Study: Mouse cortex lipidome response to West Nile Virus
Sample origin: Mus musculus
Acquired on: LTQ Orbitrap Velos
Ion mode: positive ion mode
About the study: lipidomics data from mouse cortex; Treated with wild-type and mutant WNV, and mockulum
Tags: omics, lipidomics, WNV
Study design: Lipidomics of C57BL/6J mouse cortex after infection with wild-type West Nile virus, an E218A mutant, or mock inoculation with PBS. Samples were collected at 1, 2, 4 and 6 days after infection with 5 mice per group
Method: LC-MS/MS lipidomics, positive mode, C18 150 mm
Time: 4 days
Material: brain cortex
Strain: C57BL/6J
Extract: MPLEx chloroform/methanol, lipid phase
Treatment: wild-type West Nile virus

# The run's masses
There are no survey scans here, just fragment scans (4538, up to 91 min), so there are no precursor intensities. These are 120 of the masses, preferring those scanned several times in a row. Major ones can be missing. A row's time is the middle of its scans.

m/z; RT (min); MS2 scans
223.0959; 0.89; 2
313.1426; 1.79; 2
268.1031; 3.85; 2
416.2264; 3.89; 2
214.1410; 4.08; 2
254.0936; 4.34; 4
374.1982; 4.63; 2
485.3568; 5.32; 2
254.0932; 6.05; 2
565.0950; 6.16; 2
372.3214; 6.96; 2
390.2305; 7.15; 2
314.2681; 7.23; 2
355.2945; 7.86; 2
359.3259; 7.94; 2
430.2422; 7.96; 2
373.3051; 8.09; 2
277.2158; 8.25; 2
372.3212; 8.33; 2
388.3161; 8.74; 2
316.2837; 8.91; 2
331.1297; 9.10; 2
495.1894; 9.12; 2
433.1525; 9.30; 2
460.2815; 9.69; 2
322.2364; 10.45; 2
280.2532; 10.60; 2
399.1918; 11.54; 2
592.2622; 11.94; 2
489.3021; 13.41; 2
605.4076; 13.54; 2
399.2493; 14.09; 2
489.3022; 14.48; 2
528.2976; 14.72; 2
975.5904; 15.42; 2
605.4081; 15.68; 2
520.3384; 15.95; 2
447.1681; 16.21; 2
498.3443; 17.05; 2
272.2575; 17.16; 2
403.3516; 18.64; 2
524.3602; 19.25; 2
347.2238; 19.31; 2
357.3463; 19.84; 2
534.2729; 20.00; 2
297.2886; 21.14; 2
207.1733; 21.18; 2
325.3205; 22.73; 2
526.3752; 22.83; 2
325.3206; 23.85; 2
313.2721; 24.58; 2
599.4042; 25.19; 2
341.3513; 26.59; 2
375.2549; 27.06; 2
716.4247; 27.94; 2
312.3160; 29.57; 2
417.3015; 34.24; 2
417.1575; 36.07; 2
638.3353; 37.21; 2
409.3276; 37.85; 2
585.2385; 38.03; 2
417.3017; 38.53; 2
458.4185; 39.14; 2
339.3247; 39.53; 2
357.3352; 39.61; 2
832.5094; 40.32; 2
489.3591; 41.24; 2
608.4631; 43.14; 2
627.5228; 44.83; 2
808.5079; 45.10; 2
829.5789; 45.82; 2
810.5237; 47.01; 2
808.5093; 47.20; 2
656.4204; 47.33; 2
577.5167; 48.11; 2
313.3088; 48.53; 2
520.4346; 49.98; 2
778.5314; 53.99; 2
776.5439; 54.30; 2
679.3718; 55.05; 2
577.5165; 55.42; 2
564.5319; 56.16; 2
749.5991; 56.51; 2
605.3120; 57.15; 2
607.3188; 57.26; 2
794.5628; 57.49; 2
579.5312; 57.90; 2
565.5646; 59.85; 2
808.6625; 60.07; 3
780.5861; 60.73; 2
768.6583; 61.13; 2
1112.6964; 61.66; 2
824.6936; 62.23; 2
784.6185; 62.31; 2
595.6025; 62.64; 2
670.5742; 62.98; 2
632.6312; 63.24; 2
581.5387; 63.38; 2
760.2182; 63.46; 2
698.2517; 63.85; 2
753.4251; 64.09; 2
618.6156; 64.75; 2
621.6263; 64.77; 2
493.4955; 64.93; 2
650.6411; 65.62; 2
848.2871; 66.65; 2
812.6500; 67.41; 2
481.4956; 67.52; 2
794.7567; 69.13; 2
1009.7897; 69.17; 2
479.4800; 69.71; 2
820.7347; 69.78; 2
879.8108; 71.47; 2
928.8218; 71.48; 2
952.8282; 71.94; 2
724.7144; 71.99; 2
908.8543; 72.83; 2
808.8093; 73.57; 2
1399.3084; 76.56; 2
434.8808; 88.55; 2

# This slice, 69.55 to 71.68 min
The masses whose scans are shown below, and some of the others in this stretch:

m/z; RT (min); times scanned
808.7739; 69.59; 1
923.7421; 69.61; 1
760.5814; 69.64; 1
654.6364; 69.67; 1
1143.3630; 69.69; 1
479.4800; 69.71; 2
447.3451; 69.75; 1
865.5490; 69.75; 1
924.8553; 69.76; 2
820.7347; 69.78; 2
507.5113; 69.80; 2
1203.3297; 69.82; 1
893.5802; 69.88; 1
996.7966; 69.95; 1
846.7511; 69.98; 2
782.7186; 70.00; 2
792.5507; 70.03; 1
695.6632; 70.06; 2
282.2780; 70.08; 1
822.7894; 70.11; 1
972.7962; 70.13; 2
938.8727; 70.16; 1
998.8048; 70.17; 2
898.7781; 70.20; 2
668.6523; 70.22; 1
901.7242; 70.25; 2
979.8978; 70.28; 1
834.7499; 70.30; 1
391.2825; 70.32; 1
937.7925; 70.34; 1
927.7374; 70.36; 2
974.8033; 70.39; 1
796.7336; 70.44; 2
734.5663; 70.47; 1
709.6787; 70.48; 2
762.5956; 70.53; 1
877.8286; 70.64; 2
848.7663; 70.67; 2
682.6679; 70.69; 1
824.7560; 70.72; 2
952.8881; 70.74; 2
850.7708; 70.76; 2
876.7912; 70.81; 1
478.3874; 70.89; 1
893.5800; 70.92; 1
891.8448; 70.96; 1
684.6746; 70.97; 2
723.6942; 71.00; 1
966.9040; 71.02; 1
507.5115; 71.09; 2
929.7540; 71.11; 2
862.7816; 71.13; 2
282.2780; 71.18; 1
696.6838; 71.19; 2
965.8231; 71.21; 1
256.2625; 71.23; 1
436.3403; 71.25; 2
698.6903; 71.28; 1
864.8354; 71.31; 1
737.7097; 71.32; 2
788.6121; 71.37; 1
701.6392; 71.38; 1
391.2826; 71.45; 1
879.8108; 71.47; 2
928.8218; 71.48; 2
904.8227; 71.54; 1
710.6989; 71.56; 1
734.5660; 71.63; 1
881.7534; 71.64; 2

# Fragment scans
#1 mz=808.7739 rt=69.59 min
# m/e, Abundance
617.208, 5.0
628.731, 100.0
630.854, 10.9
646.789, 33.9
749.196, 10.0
Ion formula probably C51H102NO5+. This scan alone may not settle the call.

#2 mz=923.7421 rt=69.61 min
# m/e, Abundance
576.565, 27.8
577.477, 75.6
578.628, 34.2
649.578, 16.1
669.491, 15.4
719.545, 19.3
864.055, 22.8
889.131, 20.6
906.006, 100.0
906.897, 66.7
Ion formula probably C57H104KO6+.

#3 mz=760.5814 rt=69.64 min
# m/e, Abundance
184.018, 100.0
Ion formula probably C42H83NO8P+. This scan alone may not settle the call. Much of the strong signal is not assigned to this ion.

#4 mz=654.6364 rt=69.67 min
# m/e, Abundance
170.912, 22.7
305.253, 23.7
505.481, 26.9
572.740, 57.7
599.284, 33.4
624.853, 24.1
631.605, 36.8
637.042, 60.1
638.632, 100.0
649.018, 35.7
Ion formula probably C41H84NO4+. This scan alone may not settle the call. Much of the strong signal is not assigned to this ion.

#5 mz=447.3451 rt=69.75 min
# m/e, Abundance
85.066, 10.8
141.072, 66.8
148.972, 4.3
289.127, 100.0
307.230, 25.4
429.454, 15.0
Ion formula probably C28H47O4+. This scan alone may not settle the call. Much of the strong signal is not assigned to this ion.

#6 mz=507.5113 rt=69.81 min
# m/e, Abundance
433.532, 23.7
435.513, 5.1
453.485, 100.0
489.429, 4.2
Ion formula probably C34H67O2+. This scan alone may not settle the call.

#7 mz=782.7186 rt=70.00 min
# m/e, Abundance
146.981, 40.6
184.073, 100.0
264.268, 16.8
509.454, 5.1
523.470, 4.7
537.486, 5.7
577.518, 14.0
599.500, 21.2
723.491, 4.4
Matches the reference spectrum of TG 45:0: C48H92O6, ion [M+NH4]+.
Peaks: 537.486 = C34H65O4+ | 523.470 = C33H63O4+ | 509.454 = C32H61O4+

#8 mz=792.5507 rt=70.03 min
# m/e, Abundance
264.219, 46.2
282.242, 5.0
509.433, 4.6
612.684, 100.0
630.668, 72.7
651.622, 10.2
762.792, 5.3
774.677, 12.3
Ion formula probably C45H79NO8P+.

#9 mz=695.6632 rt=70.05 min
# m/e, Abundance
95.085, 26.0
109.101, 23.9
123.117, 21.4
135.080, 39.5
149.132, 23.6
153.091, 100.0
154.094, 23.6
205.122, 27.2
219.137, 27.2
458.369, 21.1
Tentative formulas, best first: C43H87N2O4+, score 0.57. Under C43H87N2O4+: fragments: 219.137 C14H19O2+, 205.122 C13H17O2+, 153.091 C9H13O2+, 149.132 C11H17+, 135.080 C9H11O+, 123.117 C9H15+, 109.101 C8H13+, 95.085 C7H11+. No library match.

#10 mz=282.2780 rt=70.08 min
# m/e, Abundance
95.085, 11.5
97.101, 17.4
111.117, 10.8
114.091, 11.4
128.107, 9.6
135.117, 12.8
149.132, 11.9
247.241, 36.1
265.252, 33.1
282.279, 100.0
A weak lead: FA 18:1 amide, C18H35NO, [M+H]+.
Peaks: 282.279 = C18H36NO+ (precursor) | 265.252 = C18H33O+ | 247.241 = C18H31+ | 149.132 = C11H17+ | 135.117 = C10H15+ | 128.107 = C7H14NO+ | 114.091 = C6H12NO+ | 111.117 = C8H15+ | 97.101 = C7H13+ | 95.085 = C7H11+

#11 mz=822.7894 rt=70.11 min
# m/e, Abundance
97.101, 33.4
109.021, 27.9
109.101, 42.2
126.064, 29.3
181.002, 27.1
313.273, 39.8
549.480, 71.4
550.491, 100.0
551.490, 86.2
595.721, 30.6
Ion formula probably C52H104NO5+. This scan alone may not settle the call.

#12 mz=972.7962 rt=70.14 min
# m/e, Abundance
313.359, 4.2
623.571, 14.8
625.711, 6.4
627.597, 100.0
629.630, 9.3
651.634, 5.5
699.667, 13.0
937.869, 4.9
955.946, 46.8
Ion formula probably C63H106NO6+. Likely class: Glycerolipids.
Peaks: 699.667 = C50H85N+• | 627.597 = C42H77NO2+•

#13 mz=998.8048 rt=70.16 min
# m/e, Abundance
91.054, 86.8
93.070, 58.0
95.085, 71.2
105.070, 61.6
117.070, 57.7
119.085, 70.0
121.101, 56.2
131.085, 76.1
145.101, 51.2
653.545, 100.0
Ion formula probably C65H106NO6+. What was isolated is the M+2 isotope of that ion.

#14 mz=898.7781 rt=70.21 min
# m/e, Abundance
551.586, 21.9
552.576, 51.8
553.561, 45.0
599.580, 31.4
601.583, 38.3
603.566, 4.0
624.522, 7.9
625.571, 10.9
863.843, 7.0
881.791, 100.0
Ion formula probably C57H104NO6+. This scan alone may not settle the call.

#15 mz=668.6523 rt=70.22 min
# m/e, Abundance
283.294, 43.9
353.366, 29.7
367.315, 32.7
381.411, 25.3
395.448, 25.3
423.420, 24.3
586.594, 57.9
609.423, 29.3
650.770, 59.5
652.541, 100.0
Ion formula probably C42H86NO4+. This scan alone may not settle the call.

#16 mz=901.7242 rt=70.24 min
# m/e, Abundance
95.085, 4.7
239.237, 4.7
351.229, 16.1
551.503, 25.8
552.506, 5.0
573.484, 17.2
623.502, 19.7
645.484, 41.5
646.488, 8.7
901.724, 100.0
Ion formula probably C57H98NaO6+.
Peaks: 901.724 = C57H98NaO6+ (precursor) | 645.484 = C41H66NaO4+ | 573.484 = C35H66NaO4+ | 351.229 = C22H32NaO2+ | 239.237 = C16H31O+ | 95.085 = C7H11+

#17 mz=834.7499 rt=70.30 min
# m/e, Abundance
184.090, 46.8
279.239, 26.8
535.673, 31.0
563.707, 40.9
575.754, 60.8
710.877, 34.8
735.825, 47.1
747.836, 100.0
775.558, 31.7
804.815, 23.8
The ion is C52H100NO6+. This scan alone may not settle the call.

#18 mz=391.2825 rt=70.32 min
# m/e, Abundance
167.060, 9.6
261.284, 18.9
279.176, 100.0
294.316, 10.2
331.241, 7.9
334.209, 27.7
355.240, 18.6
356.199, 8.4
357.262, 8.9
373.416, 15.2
Ion formula probably C24H39O4+. This scan alone may not settle the call. Much of the strong signal is not assigned to this ion.

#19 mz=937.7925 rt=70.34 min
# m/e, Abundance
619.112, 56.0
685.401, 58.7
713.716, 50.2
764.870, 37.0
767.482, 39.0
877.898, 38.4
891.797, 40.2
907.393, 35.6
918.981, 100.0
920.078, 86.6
Ion formula probably C59H105N2O6+. Another ion of the same compound would help confirm this.

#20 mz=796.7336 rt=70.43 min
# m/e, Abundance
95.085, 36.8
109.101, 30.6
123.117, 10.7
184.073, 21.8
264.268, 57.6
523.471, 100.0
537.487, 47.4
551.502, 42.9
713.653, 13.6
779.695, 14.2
The ion is C49H98NO6+. Likely class: Glycerolipids.
Peaks: 551.502 = C35H67O4+ | 537.487 = C34H65O4+ | 523.471 = C33H63O4+ | 264.268 = C18H34N+ | 123.117 = C9H15+ | 109.101 = C8H13+ | 95.085 = C7H11+

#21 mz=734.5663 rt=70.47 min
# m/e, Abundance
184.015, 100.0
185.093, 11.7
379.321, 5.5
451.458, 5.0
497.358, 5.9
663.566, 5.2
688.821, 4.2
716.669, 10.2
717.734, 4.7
The ion is C40H81NO8P+. Likely class: Glycerophospholipids.
Peaks: 663.566 = C38H80O6P+ | 497.358 = C25H54O7P+ | 379.321 = C24H43O3+ | 185.093 = C6H18O4P+ | 184.015 = C7H7NO3P+

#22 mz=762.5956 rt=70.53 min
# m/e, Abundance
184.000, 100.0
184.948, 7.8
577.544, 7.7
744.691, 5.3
Ion formula probably C42H85NO8P+.
Peaks: 184.948 = C2H2O8P+ | 184.000 = C3H7NO6P+

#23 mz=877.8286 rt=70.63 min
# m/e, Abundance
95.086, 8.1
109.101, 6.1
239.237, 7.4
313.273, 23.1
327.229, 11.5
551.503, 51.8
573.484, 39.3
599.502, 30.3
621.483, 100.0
Ion formula probably C55H109N2O5+. Another ion of the same compound would help confirm this.

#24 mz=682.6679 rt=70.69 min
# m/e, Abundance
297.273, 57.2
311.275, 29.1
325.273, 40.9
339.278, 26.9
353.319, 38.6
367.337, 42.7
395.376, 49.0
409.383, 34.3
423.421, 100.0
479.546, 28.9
Ion formula probably C43H88NO4+.
Peaks: 423.421 = C28H55O2+ | 367.337 = C27H43+ | 353.319 = C26H41+ | 325.273 = C20H37O3+

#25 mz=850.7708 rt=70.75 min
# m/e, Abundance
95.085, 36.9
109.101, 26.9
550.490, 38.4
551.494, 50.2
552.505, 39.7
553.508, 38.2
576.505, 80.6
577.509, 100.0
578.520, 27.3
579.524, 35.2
Ion formula probably C53H102NO6+. What was isolated is the M+2 isotope of that ion.

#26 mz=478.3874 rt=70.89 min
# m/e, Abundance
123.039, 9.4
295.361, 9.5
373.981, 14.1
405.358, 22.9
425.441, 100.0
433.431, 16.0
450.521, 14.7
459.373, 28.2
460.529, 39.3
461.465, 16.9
Ion formula probably C29H52NO4+.

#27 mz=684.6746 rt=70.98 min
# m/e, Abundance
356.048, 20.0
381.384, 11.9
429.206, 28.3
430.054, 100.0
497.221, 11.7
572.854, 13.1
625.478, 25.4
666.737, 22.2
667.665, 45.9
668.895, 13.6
Reads as siloxane background ion. This scan alone may not settle the call.

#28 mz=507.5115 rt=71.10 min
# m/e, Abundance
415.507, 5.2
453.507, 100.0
Ion formula probably C34H67O2+. This scan alone may not settle the call.

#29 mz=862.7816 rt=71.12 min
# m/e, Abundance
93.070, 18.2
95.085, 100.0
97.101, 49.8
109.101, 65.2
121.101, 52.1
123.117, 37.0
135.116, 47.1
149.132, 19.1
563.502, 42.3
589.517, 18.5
[M+NH4]+ of TG 51:2, C54H100O6 (rule-based lipid annotation). Sum composition; the individual chains are not resolved.
Peaks: 589.517 = C38H69O4+ | 563.502 = C36H67O4+ | 149.132 = C11H17+ | 135.116 = C10H15+ | 123.117 = C9H15+ | 121.101 = C9H13+ | 109.101 = C8H13+ | 97.101 = C7H13+ | 95.085 = C7H11+ | 93.070 = C7H9+

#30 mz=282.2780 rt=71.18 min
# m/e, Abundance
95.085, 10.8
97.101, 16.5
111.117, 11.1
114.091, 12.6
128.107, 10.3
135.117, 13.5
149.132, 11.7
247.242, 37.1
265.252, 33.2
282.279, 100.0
A weak lead: FA 18:1 amide, C18H35NO, [M+H]+.
Peaks: 282.279 = C18H36NO+ (precursor) | 265.252 = C18H33O+ | 247.242 = C18H31+ | 149.132 = C11H17+ | 135.117 = C10H15+ | 128.107 = C7H14NO+ | 114.091 = C6H12NO+ | 111.117 = C8H15+ | 97.101 = C7H13+ | 95.085 = C7H11+

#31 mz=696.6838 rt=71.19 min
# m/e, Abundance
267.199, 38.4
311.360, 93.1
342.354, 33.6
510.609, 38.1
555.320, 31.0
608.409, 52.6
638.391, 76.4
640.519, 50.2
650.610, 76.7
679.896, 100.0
Ion formula probably C44H90NO4+.

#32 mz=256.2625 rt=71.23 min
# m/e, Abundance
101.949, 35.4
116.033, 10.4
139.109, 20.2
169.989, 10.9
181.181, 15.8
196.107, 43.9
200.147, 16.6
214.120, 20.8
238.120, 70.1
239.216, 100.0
Ion formula probably C16H34NO+. This scan alone may not settle the call.

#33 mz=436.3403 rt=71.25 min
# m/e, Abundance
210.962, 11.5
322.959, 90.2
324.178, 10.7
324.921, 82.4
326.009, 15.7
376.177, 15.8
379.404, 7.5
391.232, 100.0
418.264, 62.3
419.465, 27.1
Ion formula probably C26H46NO4+. This scan alone may not settle the call. Much of the strong signal is not assigned to this ion.

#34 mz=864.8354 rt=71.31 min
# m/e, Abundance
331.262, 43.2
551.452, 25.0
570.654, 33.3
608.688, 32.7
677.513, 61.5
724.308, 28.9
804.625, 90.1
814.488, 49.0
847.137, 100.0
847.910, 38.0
Ion formula probably C55H110NO5+. This scan alone may not settle the call.

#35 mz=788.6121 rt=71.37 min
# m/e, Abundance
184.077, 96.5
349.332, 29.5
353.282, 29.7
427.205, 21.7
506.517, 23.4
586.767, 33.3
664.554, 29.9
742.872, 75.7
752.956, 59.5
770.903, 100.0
The ion is C44H87NO8P+.

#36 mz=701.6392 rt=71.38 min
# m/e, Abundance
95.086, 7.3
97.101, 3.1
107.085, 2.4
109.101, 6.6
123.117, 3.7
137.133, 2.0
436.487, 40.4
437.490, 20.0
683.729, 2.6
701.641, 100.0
Ion formula probably C44H86NaO4+. Another ion of the same compound would help confirm this.

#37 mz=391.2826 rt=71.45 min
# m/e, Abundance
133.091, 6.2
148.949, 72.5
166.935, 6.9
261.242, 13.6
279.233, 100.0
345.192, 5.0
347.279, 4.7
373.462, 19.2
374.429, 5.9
Ion formula probably C24H39O4+. This scan alone may not settle the call.

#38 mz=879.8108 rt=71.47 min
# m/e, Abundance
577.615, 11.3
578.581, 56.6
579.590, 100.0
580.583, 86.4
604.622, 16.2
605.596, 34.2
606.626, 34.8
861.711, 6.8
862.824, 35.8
Ion formula probably C54H107N2O6+. This scan alone may not settle the call.

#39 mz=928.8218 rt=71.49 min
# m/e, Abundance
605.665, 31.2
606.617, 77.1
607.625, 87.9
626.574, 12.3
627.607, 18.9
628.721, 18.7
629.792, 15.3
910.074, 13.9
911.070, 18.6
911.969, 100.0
Ion formula probably C59H108NO6+. What was isolated is the M+2 isotope of that ion.

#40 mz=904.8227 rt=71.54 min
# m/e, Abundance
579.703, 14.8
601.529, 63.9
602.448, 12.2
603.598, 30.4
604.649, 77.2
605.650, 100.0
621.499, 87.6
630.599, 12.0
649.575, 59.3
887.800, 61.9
Ion formula probably C57H108NO6+. What was isolated is the M+2 isotope of that ion.

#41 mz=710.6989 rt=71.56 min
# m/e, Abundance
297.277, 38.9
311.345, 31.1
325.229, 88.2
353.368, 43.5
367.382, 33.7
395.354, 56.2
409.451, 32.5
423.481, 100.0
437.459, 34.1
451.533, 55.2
Ion formula probably C45H92NO4+.

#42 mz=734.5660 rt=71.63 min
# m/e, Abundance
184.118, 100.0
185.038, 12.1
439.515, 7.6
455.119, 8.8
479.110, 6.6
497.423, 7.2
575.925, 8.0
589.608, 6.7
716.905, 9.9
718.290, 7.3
Ion formula probably C40H81NO8P+. This scan alone may not settle the call.

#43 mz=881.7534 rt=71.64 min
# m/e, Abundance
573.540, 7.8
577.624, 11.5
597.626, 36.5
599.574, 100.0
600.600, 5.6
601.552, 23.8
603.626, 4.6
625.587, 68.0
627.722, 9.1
C55H102NaO6+; most likely C55H102O6 as [M+Na]+. No structure assigned. Likely class: Glycerolipids. This scan alone may not settle the call.
Peaks: 625.587 = C41H78NaO2+

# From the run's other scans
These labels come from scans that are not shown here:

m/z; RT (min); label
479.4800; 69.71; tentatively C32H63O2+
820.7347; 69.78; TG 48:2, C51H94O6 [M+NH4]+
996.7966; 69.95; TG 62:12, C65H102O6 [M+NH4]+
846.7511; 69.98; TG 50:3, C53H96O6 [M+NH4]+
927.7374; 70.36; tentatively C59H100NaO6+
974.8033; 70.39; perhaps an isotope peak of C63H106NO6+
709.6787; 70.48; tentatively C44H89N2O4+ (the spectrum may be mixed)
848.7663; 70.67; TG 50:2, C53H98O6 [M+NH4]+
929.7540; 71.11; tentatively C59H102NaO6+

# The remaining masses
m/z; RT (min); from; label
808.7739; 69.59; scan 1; tentatively C51H102NO5+
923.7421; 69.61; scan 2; tentatively C57H104KO6+
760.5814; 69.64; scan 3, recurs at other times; tentatively C42H83NO8P+ (the spectrum may be mixed) (perhaps background, or a peak's tail)
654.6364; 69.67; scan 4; tentatively C41H84NO4+ (the spectrum may be mixed)
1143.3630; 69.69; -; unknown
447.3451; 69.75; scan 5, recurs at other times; tentatively C28H47O4+ (the spectrum may be mixed) (perhaps background, or a peak's tail)
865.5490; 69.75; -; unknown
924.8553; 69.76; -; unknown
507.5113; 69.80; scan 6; tentatively C34H67O2+
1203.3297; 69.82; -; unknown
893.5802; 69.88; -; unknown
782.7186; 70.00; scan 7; putatively TG 45:0, C48H92O6 [M+NH4]+
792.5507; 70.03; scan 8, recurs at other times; tentatively C45H79NO8P+ (perhaps background, or a peak's tail)
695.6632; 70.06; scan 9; unknown
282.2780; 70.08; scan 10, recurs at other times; tentatively FA 18:1 amide, C18H35NO [M+H]+, usually a lab contaminant (perhaps background, or a peak's tail)
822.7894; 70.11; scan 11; tentatively C52H104NO5+
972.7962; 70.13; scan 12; tentatively C63H106NO6+
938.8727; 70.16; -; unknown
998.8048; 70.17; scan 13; perhaps an isotope peak of C65H106NO6+
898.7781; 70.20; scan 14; tentatively C57H104NO6+
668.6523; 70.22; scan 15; tentatively C42H86NO4+
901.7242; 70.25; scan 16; tentatively C57H98NaO6+
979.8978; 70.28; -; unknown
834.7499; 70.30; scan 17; probably C52H100NO6+
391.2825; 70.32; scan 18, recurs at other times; tentatively C24H39O4+ (the spectrum may be mixed) (perhaps background, or a peak's tail)
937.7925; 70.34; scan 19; tentatively C59H105N2O6+
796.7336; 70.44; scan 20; C49H98NO6+
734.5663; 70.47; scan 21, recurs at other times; C40H81NO8P+ (perhaps background, or a peak's tail)
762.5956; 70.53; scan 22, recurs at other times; tentatively C42H85NO8P+ (perhaps background, or a peak's tail)
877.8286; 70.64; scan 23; tentatively C55H109N2O5+
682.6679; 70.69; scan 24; tentatively C43H88NO4+
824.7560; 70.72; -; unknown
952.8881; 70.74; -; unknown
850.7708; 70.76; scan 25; perhaps an isotope peak of C53H102NO6+
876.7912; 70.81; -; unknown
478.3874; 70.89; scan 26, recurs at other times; tentatively C29H52NO4+ (perhaps background, or a peak's tail)
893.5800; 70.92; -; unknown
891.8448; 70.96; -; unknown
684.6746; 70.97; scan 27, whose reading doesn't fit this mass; unknown
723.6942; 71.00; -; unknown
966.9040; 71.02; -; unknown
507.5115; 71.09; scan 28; tentatively C34H67O2+
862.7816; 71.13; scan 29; TG 51:2, C54H100O6 [M+NH4]+
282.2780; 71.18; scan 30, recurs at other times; tentatively FA 18:1 amide, C18H35NO [M+H]+, usually a lab contaminant (perhaps background, or a peak's tail)
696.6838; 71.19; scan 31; tentatively C44H90NO4+
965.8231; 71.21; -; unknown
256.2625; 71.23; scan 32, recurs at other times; tentatively C16H34NO+ (perhaps background, or a peak's tail)
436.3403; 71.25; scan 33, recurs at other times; tentatively C26H46NO4+ (the spectrum may be mixed) (perhaps background, or a peak's tail)
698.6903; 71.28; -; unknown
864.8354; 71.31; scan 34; tentatively C55H110NO5+
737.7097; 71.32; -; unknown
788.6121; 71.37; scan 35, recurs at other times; probably C44H87NO8P+ (perhaps background, or a peak's tail)
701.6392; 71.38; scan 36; tentatively C44H86NaO4+
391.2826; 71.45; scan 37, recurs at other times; tentatively C24H39O4+ (perhaps background, or a peak's tail)
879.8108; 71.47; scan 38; tentatively C54H107N2O6+
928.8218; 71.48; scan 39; perhaps an isotope peak of C59H108NO6+
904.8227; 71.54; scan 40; perhaps an isotope peak of C57H108NO6+
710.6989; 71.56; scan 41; tentatively C45H92NO4+
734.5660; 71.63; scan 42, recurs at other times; tentatively C40H81NO8P+ (perhaps background, or a peak's tail)
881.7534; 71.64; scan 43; probably C55H102O6 [M+Na]+